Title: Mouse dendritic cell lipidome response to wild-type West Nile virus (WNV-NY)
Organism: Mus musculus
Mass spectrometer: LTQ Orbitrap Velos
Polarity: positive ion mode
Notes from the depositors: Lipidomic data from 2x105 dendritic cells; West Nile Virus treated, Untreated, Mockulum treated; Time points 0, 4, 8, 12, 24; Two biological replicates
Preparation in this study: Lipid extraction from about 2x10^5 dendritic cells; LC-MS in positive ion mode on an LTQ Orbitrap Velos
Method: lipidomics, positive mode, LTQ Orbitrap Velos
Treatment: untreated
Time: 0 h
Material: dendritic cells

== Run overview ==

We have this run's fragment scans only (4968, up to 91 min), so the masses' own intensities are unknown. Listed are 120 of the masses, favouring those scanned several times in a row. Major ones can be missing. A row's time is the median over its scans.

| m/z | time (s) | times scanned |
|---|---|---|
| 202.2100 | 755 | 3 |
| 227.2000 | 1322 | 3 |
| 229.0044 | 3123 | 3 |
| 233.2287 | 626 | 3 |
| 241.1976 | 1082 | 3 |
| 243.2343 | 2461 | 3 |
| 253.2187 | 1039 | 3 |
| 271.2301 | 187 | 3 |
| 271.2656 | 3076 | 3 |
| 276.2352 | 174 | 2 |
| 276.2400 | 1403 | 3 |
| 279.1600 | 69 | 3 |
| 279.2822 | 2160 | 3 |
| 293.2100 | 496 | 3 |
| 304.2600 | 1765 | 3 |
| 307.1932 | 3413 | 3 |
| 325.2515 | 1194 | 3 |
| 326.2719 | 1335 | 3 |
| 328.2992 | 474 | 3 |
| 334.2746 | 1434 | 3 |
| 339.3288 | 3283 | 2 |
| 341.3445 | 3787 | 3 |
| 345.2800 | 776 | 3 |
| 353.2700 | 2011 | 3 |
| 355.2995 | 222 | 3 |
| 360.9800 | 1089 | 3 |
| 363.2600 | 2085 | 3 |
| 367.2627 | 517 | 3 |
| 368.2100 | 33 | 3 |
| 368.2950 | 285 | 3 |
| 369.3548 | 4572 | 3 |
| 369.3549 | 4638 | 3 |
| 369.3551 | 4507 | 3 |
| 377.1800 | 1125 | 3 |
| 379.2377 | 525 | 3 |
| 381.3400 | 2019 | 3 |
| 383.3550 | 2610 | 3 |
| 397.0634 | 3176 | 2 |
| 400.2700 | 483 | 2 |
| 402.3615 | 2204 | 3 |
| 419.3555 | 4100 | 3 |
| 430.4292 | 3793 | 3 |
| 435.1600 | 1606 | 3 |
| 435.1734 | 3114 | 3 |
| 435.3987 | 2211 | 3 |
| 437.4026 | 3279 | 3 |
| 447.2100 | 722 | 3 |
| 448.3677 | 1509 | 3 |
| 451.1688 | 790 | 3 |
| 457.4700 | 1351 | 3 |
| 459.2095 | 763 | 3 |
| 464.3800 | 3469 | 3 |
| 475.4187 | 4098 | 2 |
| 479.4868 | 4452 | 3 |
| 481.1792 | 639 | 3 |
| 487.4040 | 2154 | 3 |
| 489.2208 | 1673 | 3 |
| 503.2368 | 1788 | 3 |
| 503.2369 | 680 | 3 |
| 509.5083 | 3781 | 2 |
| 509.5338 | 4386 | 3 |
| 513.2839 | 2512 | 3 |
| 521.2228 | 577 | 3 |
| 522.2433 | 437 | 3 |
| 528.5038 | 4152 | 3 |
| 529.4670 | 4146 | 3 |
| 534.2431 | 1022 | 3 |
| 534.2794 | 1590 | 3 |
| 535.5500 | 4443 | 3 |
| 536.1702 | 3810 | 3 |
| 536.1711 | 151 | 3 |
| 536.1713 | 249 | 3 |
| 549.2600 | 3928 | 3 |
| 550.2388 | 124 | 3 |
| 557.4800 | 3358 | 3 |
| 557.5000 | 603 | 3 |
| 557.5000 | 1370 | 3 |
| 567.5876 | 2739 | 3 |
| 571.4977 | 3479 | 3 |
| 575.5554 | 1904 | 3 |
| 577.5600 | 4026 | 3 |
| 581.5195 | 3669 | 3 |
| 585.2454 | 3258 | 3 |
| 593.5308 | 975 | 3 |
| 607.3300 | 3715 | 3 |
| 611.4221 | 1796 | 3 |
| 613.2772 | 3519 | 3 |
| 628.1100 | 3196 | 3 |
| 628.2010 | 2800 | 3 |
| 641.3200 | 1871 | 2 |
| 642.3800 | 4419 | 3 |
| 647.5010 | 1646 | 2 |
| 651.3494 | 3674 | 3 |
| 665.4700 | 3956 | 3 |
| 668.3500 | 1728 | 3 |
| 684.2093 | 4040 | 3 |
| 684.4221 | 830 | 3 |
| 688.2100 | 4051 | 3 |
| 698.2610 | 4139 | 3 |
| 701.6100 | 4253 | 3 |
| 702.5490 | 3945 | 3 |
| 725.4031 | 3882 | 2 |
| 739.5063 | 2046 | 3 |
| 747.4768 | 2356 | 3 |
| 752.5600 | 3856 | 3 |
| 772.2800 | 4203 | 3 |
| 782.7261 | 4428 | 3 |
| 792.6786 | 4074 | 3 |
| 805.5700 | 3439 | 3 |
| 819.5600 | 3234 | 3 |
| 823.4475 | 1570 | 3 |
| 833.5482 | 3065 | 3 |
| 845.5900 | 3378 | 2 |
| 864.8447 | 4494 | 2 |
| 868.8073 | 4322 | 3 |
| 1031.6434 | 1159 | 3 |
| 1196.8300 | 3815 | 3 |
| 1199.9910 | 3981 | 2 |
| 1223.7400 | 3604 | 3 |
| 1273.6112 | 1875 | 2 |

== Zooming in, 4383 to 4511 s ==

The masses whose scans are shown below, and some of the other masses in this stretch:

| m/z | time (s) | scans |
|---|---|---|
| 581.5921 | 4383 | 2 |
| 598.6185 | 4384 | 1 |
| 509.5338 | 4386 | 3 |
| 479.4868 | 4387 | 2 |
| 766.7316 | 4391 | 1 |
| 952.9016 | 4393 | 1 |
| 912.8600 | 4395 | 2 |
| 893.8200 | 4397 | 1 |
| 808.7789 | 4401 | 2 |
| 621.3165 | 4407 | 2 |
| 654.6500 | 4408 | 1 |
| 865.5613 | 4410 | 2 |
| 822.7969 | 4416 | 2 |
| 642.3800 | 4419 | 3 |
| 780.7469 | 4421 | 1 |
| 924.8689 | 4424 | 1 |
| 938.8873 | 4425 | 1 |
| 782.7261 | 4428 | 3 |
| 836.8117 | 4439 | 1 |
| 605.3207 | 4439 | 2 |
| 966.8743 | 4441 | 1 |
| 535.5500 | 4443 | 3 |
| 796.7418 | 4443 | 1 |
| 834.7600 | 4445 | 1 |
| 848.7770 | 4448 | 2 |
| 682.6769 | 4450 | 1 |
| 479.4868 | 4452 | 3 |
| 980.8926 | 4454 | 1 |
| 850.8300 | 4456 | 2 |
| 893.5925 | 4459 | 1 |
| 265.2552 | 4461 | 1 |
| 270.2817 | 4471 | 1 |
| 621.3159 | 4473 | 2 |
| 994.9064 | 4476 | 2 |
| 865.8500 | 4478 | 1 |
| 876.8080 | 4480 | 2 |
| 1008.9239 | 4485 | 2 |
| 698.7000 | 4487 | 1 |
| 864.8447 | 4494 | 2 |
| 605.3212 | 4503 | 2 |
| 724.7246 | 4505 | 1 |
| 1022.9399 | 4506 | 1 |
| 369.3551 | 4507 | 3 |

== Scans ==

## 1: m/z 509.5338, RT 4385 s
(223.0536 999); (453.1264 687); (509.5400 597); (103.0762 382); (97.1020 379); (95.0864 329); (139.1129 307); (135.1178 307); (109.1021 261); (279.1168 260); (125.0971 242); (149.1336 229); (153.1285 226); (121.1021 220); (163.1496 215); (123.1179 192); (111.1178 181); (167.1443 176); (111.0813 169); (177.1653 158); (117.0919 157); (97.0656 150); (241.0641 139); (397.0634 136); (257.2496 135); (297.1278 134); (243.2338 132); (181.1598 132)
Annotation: Best ion formula, uncertain: C34H69O2+. Confidence 0.80.
Peaks: 257.2496 C16H33O2+; 243.2338 C15H31O2+; 181.1598 C12H21O+; 177.1653 C13H21+; 167.1443 C11H19O+; 163.1496 C12H19+; 153.1285 C10H17O+; 149.1336 C11H17+; 139.1129 C9H15O+; 135.1178 C10H15+; 125.0971 C8H13O+; 123.1179 C9H15+; 121.1021 C9H13+; 117.0919 C6H13O2+; 111.1178 C8H15+; 111.0813 C7H11O+; 109.1021 C8H13+; 103.0762 C5H11O2+; 97.1020 C7H13+; 97.0656 C6H9O+; 95.0864 C7H11+

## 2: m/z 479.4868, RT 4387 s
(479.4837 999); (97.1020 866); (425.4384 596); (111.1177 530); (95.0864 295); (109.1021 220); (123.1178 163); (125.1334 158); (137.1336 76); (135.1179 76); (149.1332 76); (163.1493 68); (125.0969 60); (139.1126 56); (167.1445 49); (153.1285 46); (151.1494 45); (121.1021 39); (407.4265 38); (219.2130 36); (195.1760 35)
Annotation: Best ion formula, uncertain: C32H63O2+. Confidence 0.58.
Peaks: 479.4837 C32H63O2+ (precursor); 425.4384 C28H57O2+ (C4H6 lost); 407.4265 C28H55O+ (C4H8O lost); 219.2130 C16H27+; 195.1760 C13H23O+; 167.1445 C11H19O+; 163.1493 C12H19+; 153.1285 C10H17O+; 151.1494 C11H19+; 149.1332 C11H17+; 139.1126 C9H15O+; 137.1336 C10H17+; 135.1179 C10H15+; 125.1334 C9H17+; 125.0969 C8H13O+; 123.1178 C9H15+; 121.1021 C9H13+; 111.1177 C8H15+; 109.1021 C8H13+; 97.1020 C7H13+; 95.0864 C7H11+

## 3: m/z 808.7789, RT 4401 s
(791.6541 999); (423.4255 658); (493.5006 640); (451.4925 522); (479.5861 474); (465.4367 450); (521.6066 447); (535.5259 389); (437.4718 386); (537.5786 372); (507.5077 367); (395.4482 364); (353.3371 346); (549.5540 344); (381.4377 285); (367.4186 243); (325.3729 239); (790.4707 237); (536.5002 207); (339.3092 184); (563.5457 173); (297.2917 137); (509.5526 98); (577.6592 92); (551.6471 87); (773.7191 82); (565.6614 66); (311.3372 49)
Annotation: Best ion formula, uncertain: C51H102NO5+. This scan alone may not settle the call.

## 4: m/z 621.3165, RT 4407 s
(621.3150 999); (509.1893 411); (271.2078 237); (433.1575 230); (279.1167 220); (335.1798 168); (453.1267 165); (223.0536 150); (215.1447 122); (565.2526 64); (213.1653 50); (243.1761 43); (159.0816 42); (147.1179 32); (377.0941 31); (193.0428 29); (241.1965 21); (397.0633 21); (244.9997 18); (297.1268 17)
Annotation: Likely formula C33H50O7P2 ([M+H]+, ion C33H51O7P2+). Confidence 0.96.
Peaks: 621.3150 C33H51O7P2+ (precursor); 565.2526 C29H43O7P2+ (C4H8 lost); 509.1893 C25H35O7P2+; 453.1267 C21H27O7P2+; 433.1575 C19H31O7P2+; 397.0633 C17H19O7P2+; 377.0941 C15H23O7P2+; 335.1798 C19H28O3P+; 297.1268 C15H22O4P+; 279.1167 C15H20O3P+; 271.2078 C19H27O+; 244.9997 C5H11O7P2+; 243.1761 C17H23O+; 241.1965 C18H25+; 223.0536 C11H12O3P+; 215.1447 C15H19O+; 213.1653 C16H21+; 159.0816 C11H11O+; 147.1179 C11H15+

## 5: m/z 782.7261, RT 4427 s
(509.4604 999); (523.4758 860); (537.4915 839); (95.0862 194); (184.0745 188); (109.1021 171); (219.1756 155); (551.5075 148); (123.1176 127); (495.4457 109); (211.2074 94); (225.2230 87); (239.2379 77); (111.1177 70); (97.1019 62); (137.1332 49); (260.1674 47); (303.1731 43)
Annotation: triacylglycerol; TG 45:0; C48H92O6; [M+NH4]+. Sum composition; the individual chains are not resolved.
Peaks: 551.5075 C35H67O4+; 537.4915 C34H65O4+; 523.4758 C33H63O4+; 509.4604 C32H61O4+; 495.4457 C31H59O4+; 260.1674 C16H22NO2+; 239.2379 C16H31O+; 225.2230 C15H29O+; 219.1756 C15H23O+; 211.2074 C14H27O+; 137.1332 C10H17+; 123.1176 C9H15+; 111.1177 C8H15+; 109.1021 C8H13+; 97.1019 C7H13+; 95.0862 C7H11+

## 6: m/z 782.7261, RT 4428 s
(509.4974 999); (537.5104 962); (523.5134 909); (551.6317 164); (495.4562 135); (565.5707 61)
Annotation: Best ion formula, uncertain: C48H96NO6+.
Peaks: 523.5134 C34H67O3+; 509.4974 C33H65O3+

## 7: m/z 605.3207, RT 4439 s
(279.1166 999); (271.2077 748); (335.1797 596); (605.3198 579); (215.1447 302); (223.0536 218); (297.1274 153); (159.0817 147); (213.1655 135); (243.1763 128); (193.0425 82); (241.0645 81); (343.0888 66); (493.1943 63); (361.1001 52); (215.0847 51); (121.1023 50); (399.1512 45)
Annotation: C33H50O6P2, seen as [M+H]+. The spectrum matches Bis (2,4-di-tert-butylphenyl) pentaerythritol diphosphite, CC(C)(C)c1ccc(OP2OCC3(CO2)COP(Oc2ccc(C(C)(C)C)cc2C(C)(C)C)OC3)c(C(C)(C)C)c1 (MSI level 2).
Peaks: 605.3198 C33H51O6P2+ (precursor); 335.1797 C19H28O3P+; 279.1166 C15H20O3P+; 271.2077 C19H27O+; 243.1763 C17H23O+; 223.0536 C11H12O3P+; 215.1447 C15H19O+; 213.1655 C16H21+; 159.0817 C11H11O+

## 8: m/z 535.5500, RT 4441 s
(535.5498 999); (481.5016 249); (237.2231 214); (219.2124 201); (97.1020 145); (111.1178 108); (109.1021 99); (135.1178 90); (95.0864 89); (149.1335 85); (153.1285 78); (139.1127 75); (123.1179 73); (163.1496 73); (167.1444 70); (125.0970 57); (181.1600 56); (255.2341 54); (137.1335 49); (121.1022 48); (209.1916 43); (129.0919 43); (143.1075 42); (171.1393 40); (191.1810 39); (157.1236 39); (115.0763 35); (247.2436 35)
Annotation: Precursor ion composition C36H71O2+; no structure assigned.
Peaks: 535.5498 C36H71O2+ (precursor); 481.5016 C32H65O2+ (C4H6 lost); 255.2341 C16H31O2+; 247.2436 C18H31+; 237.2231 C16H29O+; 219.2124 C16H27+; 209.1916 C14H25O+; 191.1810 C14H23+; 181.1600 C12H21O+; 171.1393 C10H19O2+; 167.1444 C11H19O+; 163.1496 C12H19+; 157.1236 C9H17O2+; 153.1285 C10H17O+; 149.1335 C11H17+; 143.1075 C8H15O2+; 139.1127 C9H15O+; 137.1335 C10H17+; 135.1178 C10H15+; 129.0919 C7H13O2+; 125.0970 C8H13O+; 123.1179 C9H15+; 121.1022 C9H13+; 115.0763 C6H11O2+; 111.1178 C8H15+; 109.1021 C8H13+; 97.1020 C7H13+; 95.0864 C7H11+

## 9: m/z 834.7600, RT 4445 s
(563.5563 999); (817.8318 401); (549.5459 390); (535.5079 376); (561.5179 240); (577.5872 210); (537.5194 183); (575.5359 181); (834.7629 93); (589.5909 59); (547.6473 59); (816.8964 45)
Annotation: Composition C52H100NO6+; not identified further. This scan alone may not settle the call.

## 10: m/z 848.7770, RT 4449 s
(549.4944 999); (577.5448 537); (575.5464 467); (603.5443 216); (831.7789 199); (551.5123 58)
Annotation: [M+NH4]+ of TG 50:2, C53H98O6 (rule-based lipid annotation). Only the total of carbons and double bonds is known.
Peaks: 575.5464 C38H71O3+; 549.4944 C35H65O4+

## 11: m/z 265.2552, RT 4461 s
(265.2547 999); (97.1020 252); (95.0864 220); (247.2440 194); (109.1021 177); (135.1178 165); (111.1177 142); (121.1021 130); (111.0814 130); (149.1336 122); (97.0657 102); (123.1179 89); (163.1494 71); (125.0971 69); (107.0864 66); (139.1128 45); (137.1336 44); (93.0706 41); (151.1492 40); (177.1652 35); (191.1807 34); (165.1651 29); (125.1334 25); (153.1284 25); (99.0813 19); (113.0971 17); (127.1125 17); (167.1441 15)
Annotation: Composition C18H33O+; not identified further. Confidence 1.00. Likely class: Fatty Acyls.
Peaks: 265.2547 C18H33O+ (precursor); 247.2440 C18H31+ (H2O lost); 191.1807 C14H23+ (C4H10O lost); 177.1652 C13H21+ (C5H12O lost); 167.1441 C11H19O+ (C7H14 lost); 165.1651 C12H21+; 163.1494 C12H19+; 153.1284 C10H17O+; 151.1492 C11H19+; 149.1336 C11H17+; 139.1128 C9H15O+; 137.1336 C10H17+; 135.1178 C10H15+; 127.1125 C8H15O+; 125.1334 C9H17+; 125.0971 C8H13O+; 123.1179 C9H15+; 121.1021 C9H13+; 113.0971 C7H13O+; 111.1177 C8H15+; 111.0814 C7H11O+; 109.1021 C8H13+; 107.0864 C8H11+; 99.0813 C6H11O+; 97.1020 C7H13+; 97.0657 C6H9O+; 95.0864 C7H11+; 93.0706 C7H9+

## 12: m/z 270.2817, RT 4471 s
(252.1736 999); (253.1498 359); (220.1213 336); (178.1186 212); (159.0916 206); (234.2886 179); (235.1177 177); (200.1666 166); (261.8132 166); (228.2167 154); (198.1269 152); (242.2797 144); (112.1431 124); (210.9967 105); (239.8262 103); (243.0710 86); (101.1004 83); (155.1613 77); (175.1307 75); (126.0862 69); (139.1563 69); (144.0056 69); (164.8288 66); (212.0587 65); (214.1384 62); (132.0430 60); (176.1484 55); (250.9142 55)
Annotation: Best ion formula, uncertain: C17H36NO+. Much of the strong signal is not assigned to this ion.

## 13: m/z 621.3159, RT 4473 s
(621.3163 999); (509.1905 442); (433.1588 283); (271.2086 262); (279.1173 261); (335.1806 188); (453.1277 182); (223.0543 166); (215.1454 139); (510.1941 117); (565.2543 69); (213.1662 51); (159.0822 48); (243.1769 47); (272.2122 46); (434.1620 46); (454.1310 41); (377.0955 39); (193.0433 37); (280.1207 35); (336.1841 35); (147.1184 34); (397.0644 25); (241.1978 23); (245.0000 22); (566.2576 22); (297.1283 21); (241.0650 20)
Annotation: Likely formula C33H50O7P2 ([M+H]+, ion C33H51O7P2+). Confidence 0.95.
Peaks: 621.3163 C33H51O7P2+ (precursor); 565.2543 C29H43O7P2+ (C4H8 lost); 509.1905 C25H35O7P2+; 453.1277 C21H27O7P2+; 433.1588 C19H31O7P2+; 397.0644 C17H19O7P2+; 377.0955 C15H23O7P2+; 335.1806 C19H28O3P+; 297.1283 C15H22O4P+; 279.1173 C15H20O3P+; 271.2086 C19H27O+; 245.0000 C5H11O7P2+; 243.1769 C17H23O+; 241.1978 C18H25+; 241.0650 C11H14O4P+; 223.0543 C11H12O3P+; 215.1454 C15H19O+; 213.1662 C16H21+; 159.0822 C11H11O+; 147.1184 C11H15+

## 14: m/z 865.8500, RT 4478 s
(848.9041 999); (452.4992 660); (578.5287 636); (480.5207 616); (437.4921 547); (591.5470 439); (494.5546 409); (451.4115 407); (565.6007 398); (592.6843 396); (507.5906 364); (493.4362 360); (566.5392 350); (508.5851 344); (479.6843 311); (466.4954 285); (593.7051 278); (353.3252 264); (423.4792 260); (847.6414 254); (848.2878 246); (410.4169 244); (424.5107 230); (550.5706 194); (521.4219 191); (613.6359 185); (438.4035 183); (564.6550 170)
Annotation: Best ion formula, uncertain: C55H110NO5+. The selected precursor is its M+1 isotope peak.

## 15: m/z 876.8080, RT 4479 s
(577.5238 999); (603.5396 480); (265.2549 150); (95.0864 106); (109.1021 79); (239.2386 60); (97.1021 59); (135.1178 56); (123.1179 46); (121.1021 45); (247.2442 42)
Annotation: [M+NH4]+ of TG 52:2, C55H102O6 (rule-based lipid annotation). Only the total of carbons and double bonds is known.
Peaks: 603.5396 C39H71O4+; 577.5238 C37H69O4+; 265.2549 C18H33O+; 247.2442 C18H31+; 239.2386 C16H31O+; 135.1178 C10H15+; 123.1179 C9H15+; 121.1021 C9H13+; 109.1021 C8H13+; 97.1021 C7H13+; 95.0864 C7H11+

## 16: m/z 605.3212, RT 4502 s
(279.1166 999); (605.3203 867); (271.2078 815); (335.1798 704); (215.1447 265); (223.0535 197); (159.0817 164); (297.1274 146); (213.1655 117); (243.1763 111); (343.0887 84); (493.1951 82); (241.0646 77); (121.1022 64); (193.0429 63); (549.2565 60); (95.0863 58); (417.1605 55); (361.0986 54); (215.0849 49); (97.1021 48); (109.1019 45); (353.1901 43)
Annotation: Formula C33H50O6P2, ion [M+H]+. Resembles Bis (2,4-di-tert-butylphenyl) pentaerythritol diphosphite (C1OP(Oc2ccc(C(C)(C)C)cc2C(C)(C)C)OCC12COP(Oc1ccc(C(C)(C)C)cc1C(C)(C)C)OC2) but not peak for peak; possibly an isomer.
Peaks: 605.3203 C33H51O6P2+ (precursor); 335.1798 C19H28O3P+; 279.1166 C15H20O3P+; 271.2078 C19H27O+; 243.1763 C17H23O+; 223.0535 C11H12O3P+; 215.1447 C15H19O+; 213.1655 C16H21+; 159.0817 C11H11O+

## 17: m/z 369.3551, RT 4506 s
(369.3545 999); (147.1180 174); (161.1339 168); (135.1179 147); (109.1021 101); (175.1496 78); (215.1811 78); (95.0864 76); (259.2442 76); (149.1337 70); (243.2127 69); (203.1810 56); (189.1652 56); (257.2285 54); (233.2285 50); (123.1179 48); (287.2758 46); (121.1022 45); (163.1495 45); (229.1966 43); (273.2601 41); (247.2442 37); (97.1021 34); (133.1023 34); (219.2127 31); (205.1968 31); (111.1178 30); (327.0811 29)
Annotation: Composition C27H45+; not identified further. Confidence 1.00.
Peaks: 369.3545 C27H45+ (precursor); 287.2758 C21H35+ (C6H10 lost); 273.2601 C20H33+ (C7H12 lost); 259.2442 C19H31+; 257.2285 C19H29+; 247.2442 C18H31+; 243.2127 C18H27+; 233.2285 C17H29+; 229.1966 C17H25+; 219.2127 C16H27+; 215.1811 C16H23+; 205.1968 C15H25+; 203.1810 C15H23+; 189.1652 C14H21+; 175.1496 C13H19+; 163.1495 C12H19+; 161.1339 C12H17+; 149.1337 C11H17+; 147.1180 C11H15+; 135.1179 C10H15+; 133.1023 C10H13+; 123.1179 C9H15+; 121.1022 C9H13+; 111.1178 C8H15+; 109.1021 C8H13+; 97.1021 C7H13+; 95.0864 C7H11+

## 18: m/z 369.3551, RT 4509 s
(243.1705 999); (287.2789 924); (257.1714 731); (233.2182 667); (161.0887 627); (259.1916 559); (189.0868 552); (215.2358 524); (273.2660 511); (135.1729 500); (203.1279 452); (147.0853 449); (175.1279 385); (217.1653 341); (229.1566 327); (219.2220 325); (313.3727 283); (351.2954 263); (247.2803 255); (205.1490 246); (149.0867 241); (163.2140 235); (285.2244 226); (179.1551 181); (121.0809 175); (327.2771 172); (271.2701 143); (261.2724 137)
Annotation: Composition C27H45+; not identified further. This scan alone may not settle the call. Much of the strong signal is not assigned to this ion.

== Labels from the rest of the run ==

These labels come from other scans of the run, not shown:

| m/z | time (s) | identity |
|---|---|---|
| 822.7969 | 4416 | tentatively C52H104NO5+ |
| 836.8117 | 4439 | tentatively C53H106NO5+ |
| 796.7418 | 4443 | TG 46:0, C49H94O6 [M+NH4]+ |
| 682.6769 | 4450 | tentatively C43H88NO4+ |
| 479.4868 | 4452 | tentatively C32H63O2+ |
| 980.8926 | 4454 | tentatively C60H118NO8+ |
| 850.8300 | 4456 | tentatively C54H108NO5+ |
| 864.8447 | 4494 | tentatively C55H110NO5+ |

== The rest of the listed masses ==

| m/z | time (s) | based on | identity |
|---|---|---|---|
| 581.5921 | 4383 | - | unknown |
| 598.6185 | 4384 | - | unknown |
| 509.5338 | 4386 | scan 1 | tentatively C34H69O2+ |
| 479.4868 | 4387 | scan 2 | tentatively C32H63O2+ |
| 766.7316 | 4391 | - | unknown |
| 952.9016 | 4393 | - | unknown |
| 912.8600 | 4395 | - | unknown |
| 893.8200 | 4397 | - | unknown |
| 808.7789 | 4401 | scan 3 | tentatively C51H102NO5+ |
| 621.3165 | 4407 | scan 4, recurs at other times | probably C33H50O7P2 [M+H]+ (perhaps background, or a peak's tail) |
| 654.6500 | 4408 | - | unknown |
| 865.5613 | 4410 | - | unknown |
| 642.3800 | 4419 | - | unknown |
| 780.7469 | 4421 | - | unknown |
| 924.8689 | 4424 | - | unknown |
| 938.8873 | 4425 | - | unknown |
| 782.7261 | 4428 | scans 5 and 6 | TG 45:0, C48H92O6 [M+NH4]+ |
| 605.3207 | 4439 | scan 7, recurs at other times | putatively Bis (2,4-di-tert-butylphenyl) pentaerythritol diphosphite, C33H50O6P2 [M+H]+, usually a lab contaminant (perhaps background, or a peak's tail) |
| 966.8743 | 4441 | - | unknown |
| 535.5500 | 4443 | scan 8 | C36H71O2+ |
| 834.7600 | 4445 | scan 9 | probably C52H100NO6+ |
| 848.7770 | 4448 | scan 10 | TG 50:2, C53H98O6 [M+NH4]+ |
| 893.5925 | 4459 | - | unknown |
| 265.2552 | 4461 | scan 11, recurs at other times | C18H33O+ (perhaps background, or a peak's tail) |
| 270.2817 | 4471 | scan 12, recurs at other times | tentatively C17H36NO+ (the spectrum may be mixed) (perhaps background, or a peak's tail) |
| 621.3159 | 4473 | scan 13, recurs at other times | probably C33H50O7P2 [M+H]+ (perhaps background, or a peak's tail) |
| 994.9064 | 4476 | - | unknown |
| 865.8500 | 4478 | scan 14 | perhaps an isotope peak of C55H110NO5+ |
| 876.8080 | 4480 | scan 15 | TG 52:2, C55H102O6 [M+NH4]+ |
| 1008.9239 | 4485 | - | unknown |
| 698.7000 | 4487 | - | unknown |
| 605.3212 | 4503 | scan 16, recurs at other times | tentatively Bis (2,4-di-tert-butylphenyl) pentaerythritol diphosphite or an isomer, C33H50O6P2 [M+H]+, usually a lab contaminant (perhaps background, or a peak's tail) |
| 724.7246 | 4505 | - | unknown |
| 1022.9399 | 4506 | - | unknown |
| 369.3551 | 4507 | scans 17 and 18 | C27H45+ |